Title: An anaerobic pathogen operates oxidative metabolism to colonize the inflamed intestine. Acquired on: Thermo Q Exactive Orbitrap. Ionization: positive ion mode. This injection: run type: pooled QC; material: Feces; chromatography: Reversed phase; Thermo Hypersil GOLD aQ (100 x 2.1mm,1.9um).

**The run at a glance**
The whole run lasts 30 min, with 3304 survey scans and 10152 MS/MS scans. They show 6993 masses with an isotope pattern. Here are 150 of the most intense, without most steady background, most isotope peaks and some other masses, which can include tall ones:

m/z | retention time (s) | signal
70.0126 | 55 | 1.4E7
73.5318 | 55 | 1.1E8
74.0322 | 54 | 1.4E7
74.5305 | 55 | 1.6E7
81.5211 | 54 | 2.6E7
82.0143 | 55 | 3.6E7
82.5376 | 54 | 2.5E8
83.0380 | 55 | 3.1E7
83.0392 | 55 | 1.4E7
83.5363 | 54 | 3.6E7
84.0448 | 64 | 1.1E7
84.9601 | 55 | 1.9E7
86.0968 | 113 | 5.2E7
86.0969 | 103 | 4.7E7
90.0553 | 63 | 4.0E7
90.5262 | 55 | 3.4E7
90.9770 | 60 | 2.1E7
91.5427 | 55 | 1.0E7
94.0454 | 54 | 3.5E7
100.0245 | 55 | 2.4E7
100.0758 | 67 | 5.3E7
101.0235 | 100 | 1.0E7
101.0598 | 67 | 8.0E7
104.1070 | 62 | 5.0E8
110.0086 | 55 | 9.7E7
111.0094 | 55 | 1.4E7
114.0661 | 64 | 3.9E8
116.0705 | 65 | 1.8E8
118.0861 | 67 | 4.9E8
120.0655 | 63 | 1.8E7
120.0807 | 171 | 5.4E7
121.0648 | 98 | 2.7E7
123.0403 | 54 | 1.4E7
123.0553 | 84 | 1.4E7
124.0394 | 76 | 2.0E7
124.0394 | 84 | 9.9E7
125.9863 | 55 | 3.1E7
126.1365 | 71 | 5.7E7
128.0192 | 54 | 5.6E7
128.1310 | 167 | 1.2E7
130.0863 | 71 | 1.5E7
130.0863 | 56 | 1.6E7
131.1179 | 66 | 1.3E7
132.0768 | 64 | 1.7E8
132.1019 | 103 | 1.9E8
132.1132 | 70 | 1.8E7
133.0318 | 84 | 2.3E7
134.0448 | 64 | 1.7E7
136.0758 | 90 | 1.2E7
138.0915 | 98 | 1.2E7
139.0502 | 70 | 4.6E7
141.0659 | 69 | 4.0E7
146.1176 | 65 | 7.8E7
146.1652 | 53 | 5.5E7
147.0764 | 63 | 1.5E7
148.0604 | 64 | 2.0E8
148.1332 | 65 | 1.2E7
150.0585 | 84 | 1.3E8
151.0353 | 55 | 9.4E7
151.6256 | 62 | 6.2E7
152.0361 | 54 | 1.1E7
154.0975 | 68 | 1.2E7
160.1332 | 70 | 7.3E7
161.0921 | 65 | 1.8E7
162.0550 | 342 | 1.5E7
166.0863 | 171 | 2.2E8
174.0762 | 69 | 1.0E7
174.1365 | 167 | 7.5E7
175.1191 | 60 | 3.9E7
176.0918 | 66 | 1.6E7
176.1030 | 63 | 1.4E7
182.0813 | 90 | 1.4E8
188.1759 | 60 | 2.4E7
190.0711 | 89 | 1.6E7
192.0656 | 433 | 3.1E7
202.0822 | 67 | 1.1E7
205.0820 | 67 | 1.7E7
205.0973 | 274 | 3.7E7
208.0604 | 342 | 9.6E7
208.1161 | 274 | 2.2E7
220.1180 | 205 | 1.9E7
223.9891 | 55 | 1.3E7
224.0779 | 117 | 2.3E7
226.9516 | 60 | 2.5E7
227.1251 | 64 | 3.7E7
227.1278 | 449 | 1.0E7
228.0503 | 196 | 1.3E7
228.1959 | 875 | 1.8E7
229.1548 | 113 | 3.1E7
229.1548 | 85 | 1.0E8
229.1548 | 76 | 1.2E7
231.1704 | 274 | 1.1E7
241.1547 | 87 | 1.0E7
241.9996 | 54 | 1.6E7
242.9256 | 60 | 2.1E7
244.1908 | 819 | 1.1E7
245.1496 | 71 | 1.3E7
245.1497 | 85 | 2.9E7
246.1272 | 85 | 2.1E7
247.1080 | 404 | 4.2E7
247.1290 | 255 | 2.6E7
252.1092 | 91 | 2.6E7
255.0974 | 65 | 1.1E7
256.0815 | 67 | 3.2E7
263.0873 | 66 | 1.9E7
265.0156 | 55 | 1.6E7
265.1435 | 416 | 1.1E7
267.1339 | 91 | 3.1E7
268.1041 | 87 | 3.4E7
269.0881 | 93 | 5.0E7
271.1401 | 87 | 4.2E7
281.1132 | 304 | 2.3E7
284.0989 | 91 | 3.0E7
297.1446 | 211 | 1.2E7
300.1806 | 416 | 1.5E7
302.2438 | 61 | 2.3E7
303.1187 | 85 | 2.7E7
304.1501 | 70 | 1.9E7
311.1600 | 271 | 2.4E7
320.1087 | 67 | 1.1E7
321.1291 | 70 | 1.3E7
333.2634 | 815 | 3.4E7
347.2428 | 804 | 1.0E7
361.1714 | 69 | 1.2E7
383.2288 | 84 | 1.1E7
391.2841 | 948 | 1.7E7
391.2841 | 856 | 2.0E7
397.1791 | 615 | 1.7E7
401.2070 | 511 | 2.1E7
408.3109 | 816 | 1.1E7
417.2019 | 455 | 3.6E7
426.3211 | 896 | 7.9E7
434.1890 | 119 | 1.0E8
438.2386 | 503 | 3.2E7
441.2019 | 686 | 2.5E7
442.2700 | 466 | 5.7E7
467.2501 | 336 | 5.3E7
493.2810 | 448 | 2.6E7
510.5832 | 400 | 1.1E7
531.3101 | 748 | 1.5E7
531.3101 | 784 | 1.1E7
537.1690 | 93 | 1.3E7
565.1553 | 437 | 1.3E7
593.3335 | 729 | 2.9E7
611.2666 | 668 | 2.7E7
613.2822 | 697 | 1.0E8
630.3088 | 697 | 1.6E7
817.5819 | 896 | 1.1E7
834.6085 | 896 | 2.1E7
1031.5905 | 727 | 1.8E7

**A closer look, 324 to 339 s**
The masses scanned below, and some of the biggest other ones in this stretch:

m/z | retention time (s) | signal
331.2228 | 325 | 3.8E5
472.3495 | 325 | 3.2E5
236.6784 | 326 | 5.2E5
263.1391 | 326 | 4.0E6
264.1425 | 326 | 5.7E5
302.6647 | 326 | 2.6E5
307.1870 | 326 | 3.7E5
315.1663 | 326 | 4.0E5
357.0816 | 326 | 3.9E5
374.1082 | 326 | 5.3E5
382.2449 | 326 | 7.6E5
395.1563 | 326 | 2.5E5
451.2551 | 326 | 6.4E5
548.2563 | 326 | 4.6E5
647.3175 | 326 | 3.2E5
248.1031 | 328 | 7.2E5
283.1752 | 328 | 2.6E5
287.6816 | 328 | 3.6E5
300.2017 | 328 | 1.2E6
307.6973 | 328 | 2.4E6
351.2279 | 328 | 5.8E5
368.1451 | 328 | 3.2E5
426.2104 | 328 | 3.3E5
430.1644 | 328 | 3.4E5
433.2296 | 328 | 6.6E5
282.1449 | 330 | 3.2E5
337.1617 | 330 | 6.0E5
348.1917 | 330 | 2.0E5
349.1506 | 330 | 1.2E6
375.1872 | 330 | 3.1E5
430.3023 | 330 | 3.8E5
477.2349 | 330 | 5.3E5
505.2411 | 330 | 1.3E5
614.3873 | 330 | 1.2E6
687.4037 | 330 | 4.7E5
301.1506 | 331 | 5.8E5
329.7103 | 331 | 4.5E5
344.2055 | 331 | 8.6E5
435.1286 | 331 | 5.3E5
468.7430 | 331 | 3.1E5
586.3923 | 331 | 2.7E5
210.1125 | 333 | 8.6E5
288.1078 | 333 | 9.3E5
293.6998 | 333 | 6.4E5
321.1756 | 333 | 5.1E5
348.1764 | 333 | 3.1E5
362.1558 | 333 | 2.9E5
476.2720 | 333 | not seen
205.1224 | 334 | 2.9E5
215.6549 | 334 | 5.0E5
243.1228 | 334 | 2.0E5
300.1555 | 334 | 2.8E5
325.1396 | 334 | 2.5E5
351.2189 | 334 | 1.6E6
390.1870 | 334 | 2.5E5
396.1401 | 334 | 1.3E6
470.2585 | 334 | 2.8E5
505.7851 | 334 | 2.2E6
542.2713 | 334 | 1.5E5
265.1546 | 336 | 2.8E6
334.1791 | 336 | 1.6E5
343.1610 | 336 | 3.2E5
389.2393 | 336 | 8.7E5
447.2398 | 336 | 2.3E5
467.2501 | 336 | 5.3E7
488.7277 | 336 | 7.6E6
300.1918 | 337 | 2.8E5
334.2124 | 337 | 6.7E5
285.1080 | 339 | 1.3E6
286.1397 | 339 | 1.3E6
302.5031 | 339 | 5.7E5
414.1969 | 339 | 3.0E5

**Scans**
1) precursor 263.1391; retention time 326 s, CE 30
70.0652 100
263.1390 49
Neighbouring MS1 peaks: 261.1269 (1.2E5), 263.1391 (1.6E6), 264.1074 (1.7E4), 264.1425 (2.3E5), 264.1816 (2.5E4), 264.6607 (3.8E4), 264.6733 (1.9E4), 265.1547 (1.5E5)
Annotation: Ion formula probably C14H19N2O3+. Estimated probability 0.89.
Peak formulas, by exact mass:
- 70.0652: C4H8N+
- 263.1390: precursor
Possible structures for C14H18N2O3 [M+H]+ (probability):
- 47% Prolylyphenylalanine, O=C(O)C(Cc1ccccc1)NC(=O)C1CCCN1
- 53% not listed

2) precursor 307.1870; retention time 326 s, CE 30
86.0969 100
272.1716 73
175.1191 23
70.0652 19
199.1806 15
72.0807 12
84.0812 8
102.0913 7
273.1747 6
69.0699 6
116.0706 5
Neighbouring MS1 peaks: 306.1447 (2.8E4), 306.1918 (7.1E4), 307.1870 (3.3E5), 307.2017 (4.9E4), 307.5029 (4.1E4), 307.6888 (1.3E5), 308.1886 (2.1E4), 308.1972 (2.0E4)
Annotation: Small ions: 102.0913 C5H12NO+, 86.0969 C5H12N+, 84.0812 C5H10N+, 72.0807 C4H10N+, 70.0652 C4H8N+, 69.0699 C5H9+.

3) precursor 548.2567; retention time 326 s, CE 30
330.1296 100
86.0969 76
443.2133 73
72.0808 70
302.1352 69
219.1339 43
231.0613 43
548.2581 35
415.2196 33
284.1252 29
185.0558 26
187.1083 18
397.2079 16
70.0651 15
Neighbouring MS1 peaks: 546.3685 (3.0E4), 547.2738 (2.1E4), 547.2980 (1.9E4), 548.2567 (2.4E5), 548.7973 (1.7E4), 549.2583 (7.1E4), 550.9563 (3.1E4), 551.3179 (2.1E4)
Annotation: Small ions: 86.0969 C5H12N+, 72.0808 C4H10N+, 70.0651 C4H8N+.

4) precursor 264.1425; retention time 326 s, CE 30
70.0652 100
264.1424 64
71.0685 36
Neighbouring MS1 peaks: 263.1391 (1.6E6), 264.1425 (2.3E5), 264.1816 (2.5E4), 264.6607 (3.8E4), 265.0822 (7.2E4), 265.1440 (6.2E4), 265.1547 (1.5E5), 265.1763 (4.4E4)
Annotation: The ion is C14H19N2O3+. The selected precursor is its M+1 isotope peak. Estimated probability 0.95.

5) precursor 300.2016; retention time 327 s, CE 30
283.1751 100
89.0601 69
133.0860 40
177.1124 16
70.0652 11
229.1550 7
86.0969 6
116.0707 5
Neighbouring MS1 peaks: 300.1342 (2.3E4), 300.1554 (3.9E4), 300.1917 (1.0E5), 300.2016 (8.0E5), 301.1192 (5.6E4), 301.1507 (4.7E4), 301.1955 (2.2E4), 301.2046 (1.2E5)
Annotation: Hexaethylene glycol, OCCOCCOCCOCCOCCOCCO; C12H26O7, [M+NH4]+. No standard was run. Estimated probability 0.91. Class: Organooxygen compounds.
Peak formulas, by exact mass:
- 89.0601: C4H9O2+ (piece *CCOCCO)
- 133.0860: C6H13O3+ (piece *CCOCCOCCO)
- 283.1751: C12H27O7+ (loss of NH3)
Possible structures for C12H26O7 [M+NH4]+ (probability):
- 91% Hexaethylene glycol, OCCOCCOCCOCCOCCOCCO
- 9% not listed

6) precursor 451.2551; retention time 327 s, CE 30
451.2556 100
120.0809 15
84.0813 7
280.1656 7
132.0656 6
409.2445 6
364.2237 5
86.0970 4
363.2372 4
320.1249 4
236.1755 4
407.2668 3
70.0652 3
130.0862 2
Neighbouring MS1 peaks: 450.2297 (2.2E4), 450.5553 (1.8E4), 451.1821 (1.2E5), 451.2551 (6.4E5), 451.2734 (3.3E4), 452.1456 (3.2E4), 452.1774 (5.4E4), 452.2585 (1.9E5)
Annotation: Ion formula probably C22H35N4O6+. Estimated probability 0.80.
Peak formulas, by exact mass:
- 70.0652: C4H8N+
- 84.0813: C5H10N+
- 86.0970: C5H12N+
- 120.0809: C8H10N+
- 130.0862: C6H12NO2+
- 132.0656: C5H10NO3+
- 236.1755: C13H22N3O+
- 280.1656: C14H22N3O3+
- 320.1249: C15H18N3O5+
- 364.2237: C19H30N3O4+ (loss of C3H5NO2)
- 407.2668: C21H35N4O4+ (loss of CO2)
- 409.2445: C20H33N4O5+ (loss of C2H2O)
- 451.2556: precursor

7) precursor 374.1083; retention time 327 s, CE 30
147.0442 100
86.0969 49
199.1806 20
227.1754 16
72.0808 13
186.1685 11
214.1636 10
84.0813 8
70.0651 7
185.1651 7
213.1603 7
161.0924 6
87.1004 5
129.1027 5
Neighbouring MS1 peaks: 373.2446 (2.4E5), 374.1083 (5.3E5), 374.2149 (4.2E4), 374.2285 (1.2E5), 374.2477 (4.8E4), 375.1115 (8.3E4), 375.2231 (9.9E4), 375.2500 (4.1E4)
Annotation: The ion is C15H20NO10+. Estimated probability 0.93.
Peak formulas, by exact mass:
- 147.0442: C9H7O2+

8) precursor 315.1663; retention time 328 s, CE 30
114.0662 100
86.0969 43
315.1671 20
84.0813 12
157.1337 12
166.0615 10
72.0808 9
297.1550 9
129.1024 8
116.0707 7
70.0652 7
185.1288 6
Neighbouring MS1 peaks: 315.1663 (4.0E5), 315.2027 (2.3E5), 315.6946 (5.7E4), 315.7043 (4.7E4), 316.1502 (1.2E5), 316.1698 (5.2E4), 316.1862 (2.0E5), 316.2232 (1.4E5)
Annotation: Level 4: C13H22N4O5 | [M+H]+.
Peak formulas, by exact mass:
- 70.0652: C4H8N+
- 72.0808: C4H10N+
- 84.0813: C5H10N+
- 86.0969: C5H12N+
- 114.0662: C4H8N3O+
- 129.1024: C6H13N2O+
- 157.1337: C8H17N2O+
- 166.0615: C7H8N3O2+
- 185.1288: C9H17N2O2+
- 297.1550: C13H21N4O4+ (loss of H2O)
- 315.1671: precursor

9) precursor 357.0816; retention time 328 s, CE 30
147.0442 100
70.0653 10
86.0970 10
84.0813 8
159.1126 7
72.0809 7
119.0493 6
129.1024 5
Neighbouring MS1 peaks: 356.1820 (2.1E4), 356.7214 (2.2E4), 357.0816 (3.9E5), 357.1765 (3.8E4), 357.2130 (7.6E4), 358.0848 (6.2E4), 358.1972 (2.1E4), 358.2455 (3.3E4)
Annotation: Small ions: 86.0970 C5H12N+, 84.0813 C5H10N+, 72.0809 C4H10N+, 70.0653 C4H8N+.

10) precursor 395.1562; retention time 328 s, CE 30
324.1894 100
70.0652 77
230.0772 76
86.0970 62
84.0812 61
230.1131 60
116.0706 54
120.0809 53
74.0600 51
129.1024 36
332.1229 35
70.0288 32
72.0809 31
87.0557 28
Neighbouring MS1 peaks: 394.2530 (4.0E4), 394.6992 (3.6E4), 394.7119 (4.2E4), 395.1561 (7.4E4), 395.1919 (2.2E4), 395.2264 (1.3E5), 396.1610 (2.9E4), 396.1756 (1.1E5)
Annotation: Small ions: 129.1024 C6H13N2O+, 120.0809 C8H10N+, 116.0706 C5H10NO2+, 87.0557 C3H7N2O+, 86.0970 C5H12N+, 84.0812 C5H10N+, 74.0600 C3H8NO+, 72.0809 C4H10N+, 70.0652 C4H8N+, 70.0288 C3H4NO+. The spectrum may be mixed.

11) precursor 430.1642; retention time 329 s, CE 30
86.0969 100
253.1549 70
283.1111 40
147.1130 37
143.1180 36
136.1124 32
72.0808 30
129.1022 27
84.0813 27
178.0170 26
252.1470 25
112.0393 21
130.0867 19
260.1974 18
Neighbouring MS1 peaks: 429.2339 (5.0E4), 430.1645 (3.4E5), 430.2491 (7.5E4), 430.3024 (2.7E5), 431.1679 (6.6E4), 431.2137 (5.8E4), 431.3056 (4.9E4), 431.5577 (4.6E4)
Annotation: Small ions: 147.1130 C6H15N2O2+, 143.1180 C7H15N2O+, 136.1124 C9H14N+, 130.0867 C6H12NO2+, 129.1022 C6H13N2O+, 112.0393 C5H6NO2+, 86.0969 C5H12N+, 84.0813 C5H10N+, 72.0808 C4H10N+. Ranked ion formulas (unconfirmed): C18H28N3O7S+, score 0.44. The spectrum may be mixed.

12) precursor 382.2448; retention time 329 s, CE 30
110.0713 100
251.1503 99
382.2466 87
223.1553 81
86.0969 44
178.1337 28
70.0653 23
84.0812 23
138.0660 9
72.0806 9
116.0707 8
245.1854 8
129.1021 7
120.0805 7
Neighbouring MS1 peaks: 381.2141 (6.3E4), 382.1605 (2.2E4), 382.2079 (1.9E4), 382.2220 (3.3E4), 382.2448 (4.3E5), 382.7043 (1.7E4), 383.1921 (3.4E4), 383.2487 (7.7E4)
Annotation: Tentatively CCC(C)C(NC(=O)C(Cc1cnc[nH]1)NC(=O)C(N)CC(C)C)C(=O)O or a related isomer (C18H31N5O4, [M+H]+). Estimated probability 0.52. Class: Polypeptides.
Peak formulas, by exact mass:
- 70.0653: C4H8N+
- 72.0806: C4H10N+
- 84.0812: C5H10N+
- 86.0969: C5H12N+
- 110.0713: C5H8N3+
- 116.0707: C5H10NO2+
- 120.0805: C8H10N+
- 129.1021: C6H13N2O+
- 138.0660: C6H8N3O+
- 178.1337: C10H16N3+
- 223.1553: C11H19N4O+
- 245.1854: C12H25N2O3+
- 251.1503: C12H19N4O2+
- 382.2466: precursor

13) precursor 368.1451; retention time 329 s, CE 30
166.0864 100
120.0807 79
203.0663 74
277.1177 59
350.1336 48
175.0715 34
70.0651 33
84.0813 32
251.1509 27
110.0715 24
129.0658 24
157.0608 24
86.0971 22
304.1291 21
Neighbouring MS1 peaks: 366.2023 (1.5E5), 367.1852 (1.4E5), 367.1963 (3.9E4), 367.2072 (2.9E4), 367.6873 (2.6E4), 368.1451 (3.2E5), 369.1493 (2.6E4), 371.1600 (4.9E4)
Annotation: Tentatively Ser-Asp-Phe, NC(CO)C(=O)NC(CC(=O)O)C(=O)NC(Cc1ccccc1)C(=O)O or a related isomer (C16H21N3O7, [M+H]+). Estimated probability 0.52.
Peak formulas, by exact mass:
- 70.0651: C4H8N+
- 84.0813: C5H10N+
- 86.0971: C5H12N+
- 110.0715: C5H8N3+
- 120.0807: C8H10N+
- 129.0658: C5H9N2O2+
- 157.0608: C6H9N2O3+
- 166.0864: C9H12NO2+
- 175.0715: C6H11N2O4+
- 203.0663: C7H11N2O5+
- 251.1509: C14H21NO3+•
- 277.1177: C14H17N2O4+ (loss of C2H5NO3)
- 304.1291: C15H18N3O4+ (loss of CH2O2 + H2O)

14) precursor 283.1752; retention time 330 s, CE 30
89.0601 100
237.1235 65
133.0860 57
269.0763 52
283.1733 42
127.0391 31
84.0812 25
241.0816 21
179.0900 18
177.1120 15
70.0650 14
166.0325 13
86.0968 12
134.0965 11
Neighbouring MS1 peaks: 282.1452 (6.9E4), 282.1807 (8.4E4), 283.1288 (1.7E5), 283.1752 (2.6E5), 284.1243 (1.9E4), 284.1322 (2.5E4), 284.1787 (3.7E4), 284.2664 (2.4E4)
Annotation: Appears at about the same time as scan 5, and together they fit one molecule, C12H26O7, as [M+NH4]+ there and [M+H]+ here. Going by this scan only: Small ions: 134.0965 C9H12N+, 133.0860 C6H13O3+, 89.0601 C4H9O2+, 86.0968 C5H12N+, 84.0812 C5H10N+, 70.0650 C4H8N+.

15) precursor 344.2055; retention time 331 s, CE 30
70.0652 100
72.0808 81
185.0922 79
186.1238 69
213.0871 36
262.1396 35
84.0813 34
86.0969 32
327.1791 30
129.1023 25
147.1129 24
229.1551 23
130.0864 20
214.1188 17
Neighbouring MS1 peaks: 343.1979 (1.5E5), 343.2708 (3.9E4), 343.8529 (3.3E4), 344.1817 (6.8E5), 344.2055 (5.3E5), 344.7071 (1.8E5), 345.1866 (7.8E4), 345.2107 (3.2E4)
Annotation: Small ions: 147.1129 C6H15N2O2+, 130.0864 C6H12NO2+, 129.1023 C6H13N2O+, 86.0969 C5H12N+, 84.0813 C5H10N+, 72.0808 C4H10N+, 70.0652 C4H8N+. Ranked ion formulas (unconfirmed): C16H27N5NaO2+, score 0.18. The spectrum may be mixed.

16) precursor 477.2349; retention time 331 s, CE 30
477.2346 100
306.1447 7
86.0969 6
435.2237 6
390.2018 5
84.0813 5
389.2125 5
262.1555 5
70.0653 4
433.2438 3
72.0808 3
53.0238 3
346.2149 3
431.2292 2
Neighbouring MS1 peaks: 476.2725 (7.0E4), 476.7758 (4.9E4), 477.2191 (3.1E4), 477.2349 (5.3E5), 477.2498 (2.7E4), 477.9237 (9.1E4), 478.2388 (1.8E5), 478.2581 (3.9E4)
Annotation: Mass differences fit C2H2O to 435.2237, CH2O2 to 431.2292. Small ions: 86.0969 C5H12N+, 84.0813 C5H10N+, 72.0808 C4H10N+, 70.0653 C4H8N+. Ranked ion formulas (unconfirmed): C23H33N4O7+, score 0.46.

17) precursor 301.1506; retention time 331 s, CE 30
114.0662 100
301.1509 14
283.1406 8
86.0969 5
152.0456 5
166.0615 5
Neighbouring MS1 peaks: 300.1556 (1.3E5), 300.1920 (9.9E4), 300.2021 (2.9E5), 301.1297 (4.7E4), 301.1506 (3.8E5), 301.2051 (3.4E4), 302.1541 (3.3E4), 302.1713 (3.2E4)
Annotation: Ion C12H21N4O5+, likely [M+H]+ of C12H20N4O5; structure open. A better scan would help confirm this. Estimated probability 0.80.
Peak formulas, by exact mass:
- 86.0969: C5H12N+
- 114.0662: C4H8N3O+
- 152.0456: C6H6N3O2+
- 166.0615: C7H8N3O2+
- 283.1406: C12H19N4O4+ (loss of H2O)
- 301.1509: precursor

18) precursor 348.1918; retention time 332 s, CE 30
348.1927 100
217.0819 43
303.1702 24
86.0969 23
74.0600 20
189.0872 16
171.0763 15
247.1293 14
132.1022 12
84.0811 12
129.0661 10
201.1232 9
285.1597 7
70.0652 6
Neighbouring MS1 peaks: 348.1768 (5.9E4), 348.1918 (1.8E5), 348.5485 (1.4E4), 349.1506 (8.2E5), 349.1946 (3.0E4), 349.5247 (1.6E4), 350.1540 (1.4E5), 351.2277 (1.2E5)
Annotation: Ion formula probably C18H26N3O4+. This ion alone may not settle the call. Estimated probability 0.88.
Peak formulas, by exact mass:
- 70.0652: C4H8N+
- 74.0600: C3H8NO+
- 84.0811: C5H10N+
- 86.0969: C5H12N+
- 129.0661: C5H9N2O2+
- 132.1022: C6H14NO2+
- 171.0763: C7H11N2O3+
- 189.0872: C7H13N2O4+
- 201.1232: C9H17N2O3+
- 285.1597: C17H21N2O2+ (loss of CH5NO2)
- 303.1702: C17H23N2O3+ (loss of CH3NO)
- 348.1927: precursor

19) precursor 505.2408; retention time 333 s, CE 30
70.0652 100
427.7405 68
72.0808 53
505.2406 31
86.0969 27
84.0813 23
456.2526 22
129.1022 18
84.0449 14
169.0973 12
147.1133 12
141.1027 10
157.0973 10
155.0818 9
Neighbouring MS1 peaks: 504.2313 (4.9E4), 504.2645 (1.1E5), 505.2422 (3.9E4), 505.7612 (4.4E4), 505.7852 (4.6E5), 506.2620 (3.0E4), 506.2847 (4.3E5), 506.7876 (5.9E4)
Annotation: Small ions: 169.0973 C8H13N2O2+, 157.0973 C7H13N2O2+, 155.0818 C7H11N2O2+, 147.1133 C6H15N2O2+, 141.1027 C7H13N2O+, 129.1022 C6H13N2O+, 86.0969 C5H12N+, 84.0813 C5H10N+, 84.0449 C4H6NO+, 72.0808 C4H10N+, 70.0652 C4H8N+. The spectrum may be mixed.

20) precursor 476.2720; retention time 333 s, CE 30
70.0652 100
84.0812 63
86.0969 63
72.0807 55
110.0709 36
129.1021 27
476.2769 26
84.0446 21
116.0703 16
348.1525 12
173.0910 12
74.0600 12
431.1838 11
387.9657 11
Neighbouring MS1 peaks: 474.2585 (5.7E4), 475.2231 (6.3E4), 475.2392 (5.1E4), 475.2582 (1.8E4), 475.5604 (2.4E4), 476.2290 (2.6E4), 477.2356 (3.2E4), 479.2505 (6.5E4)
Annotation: Small ions: 129.1021 C6H13N2O+, 116.0703 C5H10NO2+, 110.0709 C5H8N3+, 86.0969 C5H12N+, 84.0812 C5H10N+, 84.0446 C4H6NO+, 74.0600 C3H8NO+, 72.0807 C4H10N+, 70.0652 C4H8N+. Ranked ion formulas (unconfirmed): C20H38N5O8+, score 0.09.

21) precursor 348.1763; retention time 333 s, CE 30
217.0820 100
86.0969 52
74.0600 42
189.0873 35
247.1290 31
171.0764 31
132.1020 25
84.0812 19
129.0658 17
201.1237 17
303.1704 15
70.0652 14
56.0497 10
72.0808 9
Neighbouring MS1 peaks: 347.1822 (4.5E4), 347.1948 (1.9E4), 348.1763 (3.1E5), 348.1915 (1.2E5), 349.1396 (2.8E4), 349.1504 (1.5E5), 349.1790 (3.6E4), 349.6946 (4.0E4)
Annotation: Tentatively Thr-Asp-Ile, CCC(C)C(NC(=O)C(CC(=O)O)NC(=O)C(N)C(C)O)C(=O)O or a related isomer (C14H25N3O7, [M+H]+). Estimated probability 0.52. Class: Polypeptides.
Peak formulas, by exact mass:
- 56.0497: C3H6N+
- 70.0652: C4H8N+
- 72.0808: C4H10N+
- 74.0600: C3H8NO+
- 84.0812: C5H10N+
- 86.0969: C5H12N+
- 129.0658: C5H9N2O2+
- 132.1020: C6H14NO2+
- 171.0764: C7H11N2O3+
- 189.0873: C7H13N2O4+
- 201.1237: C9H17N2O3+
- 217.0820: C8H13N2O5+
- 247.1290: C10H19N2O5+
Possible structures for C14H25N3O7 [M+H]+ (probability):
- 15% Thr-Asp-Ile, CCC(C)C(NC(=O)C(CC(=O)O)NC(=O)C(N)C(C)O)C(=O)O
- 10% Thr-Asp-Leu, CC(C)CC(NC(=O)C(CC(=O)O)NC(=O)C(N)C(C)O)C(=O)O
- 75% not listed

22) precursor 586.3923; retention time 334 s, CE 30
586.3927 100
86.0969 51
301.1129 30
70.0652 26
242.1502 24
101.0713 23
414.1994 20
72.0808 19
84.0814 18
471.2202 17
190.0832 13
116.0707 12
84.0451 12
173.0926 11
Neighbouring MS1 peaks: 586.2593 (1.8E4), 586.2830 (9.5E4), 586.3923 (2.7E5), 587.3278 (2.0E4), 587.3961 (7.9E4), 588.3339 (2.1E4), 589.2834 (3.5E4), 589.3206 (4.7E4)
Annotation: Small ions: 173.0926 C7H13N2O3+, 116.0707 C5H10NO2+, 101.0713 C4H9N2O+, 86.0969 C5H12N+, 72.0808 C4H10N+, 70.0652 C4H8N+.

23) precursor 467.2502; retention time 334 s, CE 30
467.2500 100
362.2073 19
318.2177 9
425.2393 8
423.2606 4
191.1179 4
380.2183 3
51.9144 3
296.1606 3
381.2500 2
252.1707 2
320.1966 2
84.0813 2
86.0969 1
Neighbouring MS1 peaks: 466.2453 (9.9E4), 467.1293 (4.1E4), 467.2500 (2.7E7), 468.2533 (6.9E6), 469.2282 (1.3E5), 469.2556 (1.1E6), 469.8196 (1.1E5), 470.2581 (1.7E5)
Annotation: Ion C22H35N4O7+, likely [M+H]+ of C22H34N4O7; structure open. Estimated probability 0.87. Class: Carboxylic acids and derivatives.
Peak formulas, by exact mass:
- 84.0813: C5H10N+
- 86.0969: C5H12N+
- 191.1179: C11H15N2O+
- 252.1707: C13H22N3O2+
- 296.1606: C14H22N3O4+
- 318.2177: C18H28N3O2+
- 320.1966: C17H26N3O3+
- 362.2073: C19H28N3O4+
- 380.2183: C19H30N3O5+ (loss of C3H5NO2)
- 381.2500: C19H33N4O4+ (loss of C3H2O3)
- 423.2606: C21H35N4O5+ (loss of CO2)
- 425.2393: C20H33N4O6+ (loss of C2H2O)
- 467.2500: precursor
Possible structures for C22H34N4O7 [M+H]+ (probability):
- 30% CC(=O)NC(CCCCN=c1ccn(CCCCC(NC(C)=O)C(=O)O)c(C)c1O)C(=O)O
- 70% not listed

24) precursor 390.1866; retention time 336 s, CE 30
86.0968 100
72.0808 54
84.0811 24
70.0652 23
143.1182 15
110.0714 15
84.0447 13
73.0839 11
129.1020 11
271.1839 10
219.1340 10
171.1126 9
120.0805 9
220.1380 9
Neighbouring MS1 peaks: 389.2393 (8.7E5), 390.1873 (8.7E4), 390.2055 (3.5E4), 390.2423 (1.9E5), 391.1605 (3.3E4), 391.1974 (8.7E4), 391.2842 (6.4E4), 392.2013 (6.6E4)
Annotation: Ion formula probably C16H28N3O8+. A better scan would help confirm this. Estimated probability 0.76. The spectrum may be mixed.
Peak formulas, by exact mass:
- 70.0652: C4H8N+
- 72.0808: C4H10N+
- 84.0447: C4H6NO+
- 84.0811: C5H10N+
- 86.0968: C5H12N+
- 110.0714: C5H8N3+
- 120.0805: C8H10N+
- 129.1020: C6H13N2O+
- 143.1182: C7H15N2O+
- 171.1126: C8H15N2O2+
- 219.1340: C9H19N2O4+
Possible structures for C16H27N3O8 [M+H]+ (probability):
- 14% Leu-Glu-Glu, CC(C)CC(N)C(=O)NC(CCC(=O)O)C(=O)NC(CCC(=O)O)C(=O)O
- 10% Ile-Glu-Glu, CCC(C)C(N)C(=O)NC(CCC(=O)O)C(=O)NC(CCC(=O)O)C(=O)O
- 9% CC(C)CC(NC(=O)CCC(N)C(=O)O)C(=O)NC(CCC(=O)O)C(=O)O
- 67% not listed

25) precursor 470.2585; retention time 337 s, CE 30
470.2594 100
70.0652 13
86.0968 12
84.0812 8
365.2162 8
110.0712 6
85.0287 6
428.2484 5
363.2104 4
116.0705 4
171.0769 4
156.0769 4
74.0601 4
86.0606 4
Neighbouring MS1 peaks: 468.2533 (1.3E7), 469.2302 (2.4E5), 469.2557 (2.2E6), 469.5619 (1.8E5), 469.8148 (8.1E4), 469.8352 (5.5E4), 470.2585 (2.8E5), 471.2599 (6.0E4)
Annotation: Mass differences fit C2H2O to 428.2484. Small ions: 171.0769 C7H11N2O3+, 156.0769 C6H10N3O2+, 116.0705 C5H10NO2+, 110.0712 C5H8N3+, 86.0968 C5H12N+, 86.0606 C4H8NO+, 85.0287 C4H5O2+, 84.0812 C5H10N+, 74.0601 C3H8NO+, 70.0652 C4H8N+. Ranked ion formulas (unconfirmed): C19H37N5NaO7+, score 0.11.

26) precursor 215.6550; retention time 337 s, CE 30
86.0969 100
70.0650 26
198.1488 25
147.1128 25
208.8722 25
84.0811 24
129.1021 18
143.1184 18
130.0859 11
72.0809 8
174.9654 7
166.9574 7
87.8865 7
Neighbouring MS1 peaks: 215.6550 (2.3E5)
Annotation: Unassigned.

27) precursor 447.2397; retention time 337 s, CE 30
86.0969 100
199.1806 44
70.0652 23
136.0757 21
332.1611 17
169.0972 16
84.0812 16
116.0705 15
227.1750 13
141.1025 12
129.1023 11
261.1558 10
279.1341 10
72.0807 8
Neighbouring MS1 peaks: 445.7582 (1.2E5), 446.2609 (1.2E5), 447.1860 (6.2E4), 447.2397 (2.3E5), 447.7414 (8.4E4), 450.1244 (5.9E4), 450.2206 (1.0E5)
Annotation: Small ions: 169.0972 C8H13N2O2+, 141.1025 C7H13N2O+, 136.0757 C8H10NO+, 129.1023 C6H13N2O+, 116.0705 C5H10NO2+, 86.0969 C5H12N+, 84.0812 C5H10N+, 72.0807 C4H10N+, 70.0652 C4H8N+.

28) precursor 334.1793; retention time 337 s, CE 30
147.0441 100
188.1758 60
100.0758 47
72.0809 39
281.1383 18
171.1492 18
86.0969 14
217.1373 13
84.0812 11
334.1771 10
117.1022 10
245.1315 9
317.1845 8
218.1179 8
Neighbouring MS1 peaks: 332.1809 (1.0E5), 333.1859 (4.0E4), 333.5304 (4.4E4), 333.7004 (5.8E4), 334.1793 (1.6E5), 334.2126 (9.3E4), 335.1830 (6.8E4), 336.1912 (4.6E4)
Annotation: Small ions: 171.1492 C9H19N2O+, 117.1022 C5H13N2O+, 100.0758 C5H10NO+, 86.0969 C5H12N+, 84.0812 C5H10N+, 72.0809 C4H10N+. The spectrum may be mixed.

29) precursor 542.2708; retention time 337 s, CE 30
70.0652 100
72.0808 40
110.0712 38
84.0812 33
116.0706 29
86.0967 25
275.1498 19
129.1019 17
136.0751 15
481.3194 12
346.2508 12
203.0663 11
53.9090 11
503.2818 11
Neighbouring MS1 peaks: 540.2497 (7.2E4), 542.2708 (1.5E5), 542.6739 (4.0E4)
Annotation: Small ions: 129.1019 C6H13N2O+, 116.0706 C5H10NO2+, 110.0712 C5H8N3+, 86.0967 C5H12N+, 84.0812 C5H10N+, 72.0808 C4H10N+, 70.0652 C4H8N+. Ranked ion formulas (unconfirmed): C25H40N3O10+, score 0.16.

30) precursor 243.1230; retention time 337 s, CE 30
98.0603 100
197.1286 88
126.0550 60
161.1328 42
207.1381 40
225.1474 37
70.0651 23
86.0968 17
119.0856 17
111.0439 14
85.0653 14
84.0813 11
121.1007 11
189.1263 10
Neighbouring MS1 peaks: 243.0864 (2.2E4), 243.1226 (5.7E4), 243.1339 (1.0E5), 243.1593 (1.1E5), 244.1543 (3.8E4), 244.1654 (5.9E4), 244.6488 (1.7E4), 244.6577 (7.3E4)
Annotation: Small ions: 119.0856 C9H11+, 111.0439 C6H7O2+, 98.0603 C5H8NO+, 86.0968 C5H12N+, 85.0653 C5H9O+, 84.0813 C5H10N+, 70.0651 C4H8N+. The spectrum may be mixed.

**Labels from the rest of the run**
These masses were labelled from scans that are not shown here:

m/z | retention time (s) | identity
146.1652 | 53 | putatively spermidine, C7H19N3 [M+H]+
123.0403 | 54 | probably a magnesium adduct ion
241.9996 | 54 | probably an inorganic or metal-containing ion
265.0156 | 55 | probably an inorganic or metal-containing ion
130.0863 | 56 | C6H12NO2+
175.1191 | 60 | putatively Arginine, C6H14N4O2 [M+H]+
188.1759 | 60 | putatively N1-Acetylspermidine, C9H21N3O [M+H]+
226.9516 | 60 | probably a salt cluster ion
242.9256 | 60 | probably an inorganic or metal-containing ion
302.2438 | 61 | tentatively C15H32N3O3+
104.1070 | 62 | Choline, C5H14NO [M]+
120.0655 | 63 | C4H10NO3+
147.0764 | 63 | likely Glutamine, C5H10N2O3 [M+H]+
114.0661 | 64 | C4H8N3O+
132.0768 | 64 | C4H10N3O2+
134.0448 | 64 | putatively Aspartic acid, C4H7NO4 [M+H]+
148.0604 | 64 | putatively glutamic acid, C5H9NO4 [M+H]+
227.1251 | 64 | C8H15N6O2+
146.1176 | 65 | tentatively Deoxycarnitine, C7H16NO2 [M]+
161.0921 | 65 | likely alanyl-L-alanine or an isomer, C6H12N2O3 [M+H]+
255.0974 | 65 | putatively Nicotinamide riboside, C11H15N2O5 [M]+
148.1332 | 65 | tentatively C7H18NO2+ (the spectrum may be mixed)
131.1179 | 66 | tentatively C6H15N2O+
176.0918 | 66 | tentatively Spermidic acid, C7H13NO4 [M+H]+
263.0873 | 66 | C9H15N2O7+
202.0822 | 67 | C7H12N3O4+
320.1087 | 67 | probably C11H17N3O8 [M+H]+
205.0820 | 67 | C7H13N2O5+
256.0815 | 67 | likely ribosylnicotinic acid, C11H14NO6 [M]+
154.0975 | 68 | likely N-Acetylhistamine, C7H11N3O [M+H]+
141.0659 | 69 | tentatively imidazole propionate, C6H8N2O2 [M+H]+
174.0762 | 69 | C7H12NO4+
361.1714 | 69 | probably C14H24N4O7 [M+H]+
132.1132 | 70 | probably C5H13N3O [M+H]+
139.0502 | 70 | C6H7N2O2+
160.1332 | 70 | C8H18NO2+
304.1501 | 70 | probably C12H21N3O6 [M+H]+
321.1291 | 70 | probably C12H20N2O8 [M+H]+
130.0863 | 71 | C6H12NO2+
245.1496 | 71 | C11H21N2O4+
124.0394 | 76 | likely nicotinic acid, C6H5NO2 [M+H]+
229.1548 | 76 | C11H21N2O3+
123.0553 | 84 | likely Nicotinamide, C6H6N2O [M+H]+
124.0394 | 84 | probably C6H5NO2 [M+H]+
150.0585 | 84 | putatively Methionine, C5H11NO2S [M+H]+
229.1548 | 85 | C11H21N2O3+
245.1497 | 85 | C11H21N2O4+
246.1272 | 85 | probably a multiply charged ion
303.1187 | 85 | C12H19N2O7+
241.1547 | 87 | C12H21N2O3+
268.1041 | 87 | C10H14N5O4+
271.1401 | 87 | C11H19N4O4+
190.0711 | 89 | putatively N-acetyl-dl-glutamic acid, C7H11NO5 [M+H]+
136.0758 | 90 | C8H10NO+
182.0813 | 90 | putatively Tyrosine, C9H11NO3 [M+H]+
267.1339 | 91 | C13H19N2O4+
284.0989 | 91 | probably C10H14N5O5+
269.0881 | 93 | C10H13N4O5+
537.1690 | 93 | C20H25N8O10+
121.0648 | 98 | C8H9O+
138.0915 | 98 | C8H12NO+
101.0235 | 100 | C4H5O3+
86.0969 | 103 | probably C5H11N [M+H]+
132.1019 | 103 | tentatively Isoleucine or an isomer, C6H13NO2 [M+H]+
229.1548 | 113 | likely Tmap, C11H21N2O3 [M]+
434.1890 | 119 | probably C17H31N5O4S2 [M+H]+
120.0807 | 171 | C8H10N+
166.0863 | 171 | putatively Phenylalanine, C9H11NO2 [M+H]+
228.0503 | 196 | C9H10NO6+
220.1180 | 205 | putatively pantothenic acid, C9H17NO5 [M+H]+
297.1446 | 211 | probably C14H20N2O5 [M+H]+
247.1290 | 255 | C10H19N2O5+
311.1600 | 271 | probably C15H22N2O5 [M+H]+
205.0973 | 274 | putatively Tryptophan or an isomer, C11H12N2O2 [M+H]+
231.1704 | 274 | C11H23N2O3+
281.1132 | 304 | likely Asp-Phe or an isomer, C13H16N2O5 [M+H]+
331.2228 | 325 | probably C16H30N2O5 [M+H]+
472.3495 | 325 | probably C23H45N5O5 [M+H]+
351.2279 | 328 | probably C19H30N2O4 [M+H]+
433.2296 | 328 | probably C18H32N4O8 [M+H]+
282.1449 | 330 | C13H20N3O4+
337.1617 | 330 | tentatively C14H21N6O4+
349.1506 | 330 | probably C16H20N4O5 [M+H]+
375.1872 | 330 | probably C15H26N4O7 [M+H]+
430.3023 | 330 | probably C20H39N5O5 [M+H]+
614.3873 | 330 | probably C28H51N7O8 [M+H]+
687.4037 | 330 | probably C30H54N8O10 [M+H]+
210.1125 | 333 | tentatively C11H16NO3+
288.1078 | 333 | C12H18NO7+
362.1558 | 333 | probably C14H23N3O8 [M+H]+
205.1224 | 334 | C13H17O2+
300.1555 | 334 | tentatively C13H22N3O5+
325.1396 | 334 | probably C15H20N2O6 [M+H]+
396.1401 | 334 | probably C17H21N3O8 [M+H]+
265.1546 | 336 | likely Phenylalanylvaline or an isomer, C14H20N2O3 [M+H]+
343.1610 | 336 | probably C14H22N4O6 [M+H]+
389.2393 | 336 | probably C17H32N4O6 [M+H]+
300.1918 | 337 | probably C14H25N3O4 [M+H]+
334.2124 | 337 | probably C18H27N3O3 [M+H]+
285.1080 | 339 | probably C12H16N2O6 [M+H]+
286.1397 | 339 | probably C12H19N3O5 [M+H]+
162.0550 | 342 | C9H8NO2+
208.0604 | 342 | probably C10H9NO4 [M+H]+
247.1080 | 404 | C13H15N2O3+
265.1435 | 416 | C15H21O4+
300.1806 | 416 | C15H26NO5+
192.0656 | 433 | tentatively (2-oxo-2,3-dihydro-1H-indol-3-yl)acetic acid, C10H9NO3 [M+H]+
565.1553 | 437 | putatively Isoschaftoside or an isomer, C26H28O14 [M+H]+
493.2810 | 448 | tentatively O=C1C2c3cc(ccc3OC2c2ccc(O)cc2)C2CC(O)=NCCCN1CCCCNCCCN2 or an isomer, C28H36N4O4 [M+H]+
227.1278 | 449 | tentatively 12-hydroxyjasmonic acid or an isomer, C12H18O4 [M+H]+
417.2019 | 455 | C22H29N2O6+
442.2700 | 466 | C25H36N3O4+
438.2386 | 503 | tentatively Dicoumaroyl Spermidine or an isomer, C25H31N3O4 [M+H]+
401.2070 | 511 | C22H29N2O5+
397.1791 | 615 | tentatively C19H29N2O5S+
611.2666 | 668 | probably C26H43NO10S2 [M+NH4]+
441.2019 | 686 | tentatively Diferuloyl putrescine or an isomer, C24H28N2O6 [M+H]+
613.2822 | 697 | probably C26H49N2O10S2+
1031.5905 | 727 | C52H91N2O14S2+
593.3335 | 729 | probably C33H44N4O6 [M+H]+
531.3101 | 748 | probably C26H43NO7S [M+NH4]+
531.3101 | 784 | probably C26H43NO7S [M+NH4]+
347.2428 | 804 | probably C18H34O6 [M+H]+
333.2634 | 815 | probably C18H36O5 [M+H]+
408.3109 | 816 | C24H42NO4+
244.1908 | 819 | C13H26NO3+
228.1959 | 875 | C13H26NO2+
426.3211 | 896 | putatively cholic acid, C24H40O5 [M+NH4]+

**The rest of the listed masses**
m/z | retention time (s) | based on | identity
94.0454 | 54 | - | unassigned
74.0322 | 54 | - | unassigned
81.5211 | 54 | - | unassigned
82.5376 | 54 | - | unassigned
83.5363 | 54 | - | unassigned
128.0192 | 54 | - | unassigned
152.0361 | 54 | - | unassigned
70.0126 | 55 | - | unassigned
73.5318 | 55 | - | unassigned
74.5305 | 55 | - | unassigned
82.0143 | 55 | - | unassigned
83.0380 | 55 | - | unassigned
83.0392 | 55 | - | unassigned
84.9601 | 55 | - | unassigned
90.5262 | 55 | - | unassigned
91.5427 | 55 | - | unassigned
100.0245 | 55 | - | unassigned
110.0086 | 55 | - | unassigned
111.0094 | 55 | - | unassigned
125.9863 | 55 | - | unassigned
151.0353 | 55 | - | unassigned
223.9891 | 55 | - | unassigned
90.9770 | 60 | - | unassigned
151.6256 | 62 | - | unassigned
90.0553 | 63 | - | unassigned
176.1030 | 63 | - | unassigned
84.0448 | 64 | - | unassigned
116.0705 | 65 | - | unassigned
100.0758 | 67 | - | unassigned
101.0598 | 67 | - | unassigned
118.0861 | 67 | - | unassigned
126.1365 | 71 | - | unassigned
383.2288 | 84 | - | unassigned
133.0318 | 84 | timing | probably [M+H-NH3]+ of the molecule that gives 150.0585 (putatively Methionine)
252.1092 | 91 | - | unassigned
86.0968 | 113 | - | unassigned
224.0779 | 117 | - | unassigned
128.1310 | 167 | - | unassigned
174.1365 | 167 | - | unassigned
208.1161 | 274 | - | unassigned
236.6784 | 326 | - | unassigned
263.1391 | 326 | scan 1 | tentatively C14H19N2O3+
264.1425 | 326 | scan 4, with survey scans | probably an isotope peak of 263.1391
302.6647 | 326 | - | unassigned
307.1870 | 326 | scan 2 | unassigned
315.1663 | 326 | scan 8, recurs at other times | probably C13H22N4O5 [M+H]+ (perhaps background, or a peak's tail)
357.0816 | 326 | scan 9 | unassigned
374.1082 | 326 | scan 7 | C15H20NO10+
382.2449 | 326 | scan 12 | tentatively CCC(C)C(NC(=O)C(Cc1cnc[nH]1)NC(=O)C(N)CC(C)C)C(=O)O or an isomer, C18H31N5O4 [M+H]+
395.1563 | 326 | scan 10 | unassigned
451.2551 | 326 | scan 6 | tentatively C22H35N4O6+
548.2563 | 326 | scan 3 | unassigned
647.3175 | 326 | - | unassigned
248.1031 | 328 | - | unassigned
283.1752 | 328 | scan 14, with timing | probably [M+H]+ of the molecule that gives 300.2017 (Hexaethylene glycol), usually a lab contaminant
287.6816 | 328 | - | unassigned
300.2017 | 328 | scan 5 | Hexaethylene glycol, C12H26O7 [M+NH4]+, usually a lab contaminant
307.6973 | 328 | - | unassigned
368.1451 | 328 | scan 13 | tentatively Ser-Asp-Phe or an isomer, C16H21N3O7 [M+H]+
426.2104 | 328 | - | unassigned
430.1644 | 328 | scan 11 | unassigned
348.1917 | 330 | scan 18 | tentatively C18H26N3O4+
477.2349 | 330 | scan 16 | unassigned
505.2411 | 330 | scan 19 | unassigned
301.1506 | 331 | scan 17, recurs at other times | probably C12H20N4O5 [M+H]+ (perhaps background, or a peak's tail)
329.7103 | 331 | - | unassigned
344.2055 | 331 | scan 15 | unassigned
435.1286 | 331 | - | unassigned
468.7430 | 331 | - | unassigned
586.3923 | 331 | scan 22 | unassigned
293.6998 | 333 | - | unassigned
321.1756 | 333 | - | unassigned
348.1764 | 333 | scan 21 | tentatively Thr-Asp-Ile or an isomer, C14H25N3O7 [M+H]+
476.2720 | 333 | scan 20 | unassigned
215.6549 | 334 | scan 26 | unassigned
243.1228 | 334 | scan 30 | unassigned
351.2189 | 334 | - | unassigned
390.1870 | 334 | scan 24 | tentatively C16H28N3O8+ (the spectrum may be mixed)
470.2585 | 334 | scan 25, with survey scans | probably an isotope peak of 467.2501
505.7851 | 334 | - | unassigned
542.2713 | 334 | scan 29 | unassigned
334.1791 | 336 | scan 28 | unassigned
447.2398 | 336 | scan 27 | unassigned
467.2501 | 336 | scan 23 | probably C22H34N4O7 [M+H]+
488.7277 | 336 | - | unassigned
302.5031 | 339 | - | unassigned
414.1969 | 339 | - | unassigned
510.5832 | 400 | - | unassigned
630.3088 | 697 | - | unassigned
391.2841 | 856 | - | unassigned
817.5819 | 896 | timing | probably [2M+H]+ of the molecule that gives 426.3211 (putatively cholic acid)
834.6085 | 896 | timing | probably [2M+NH4]+ of the molecule that gives 426.3211 (putatively cholic acid)
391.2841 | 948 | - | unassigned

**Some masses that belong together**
- At 84 s, 2 masses probably come from one molecule, putatively Methionine (C5H11NO2S): 150.0585 [M+H]+ and 133.0318 [M+H-NH3]+.
- At 328 s, 2 masses probably come from one molecule, Hexaethylene glycol (C12H26O7), usually a lab contaminant: 300.2017 [M+NH4]+ and 283.1752 [M+H]+.
- At 896 s, 3 masses probably come from one molecule, putatively cholic acid (C24H40O5): 426.3211 [M+NH4]+, 817.5819 [2M+H]+ and 834.6085 [2M+NH4]+.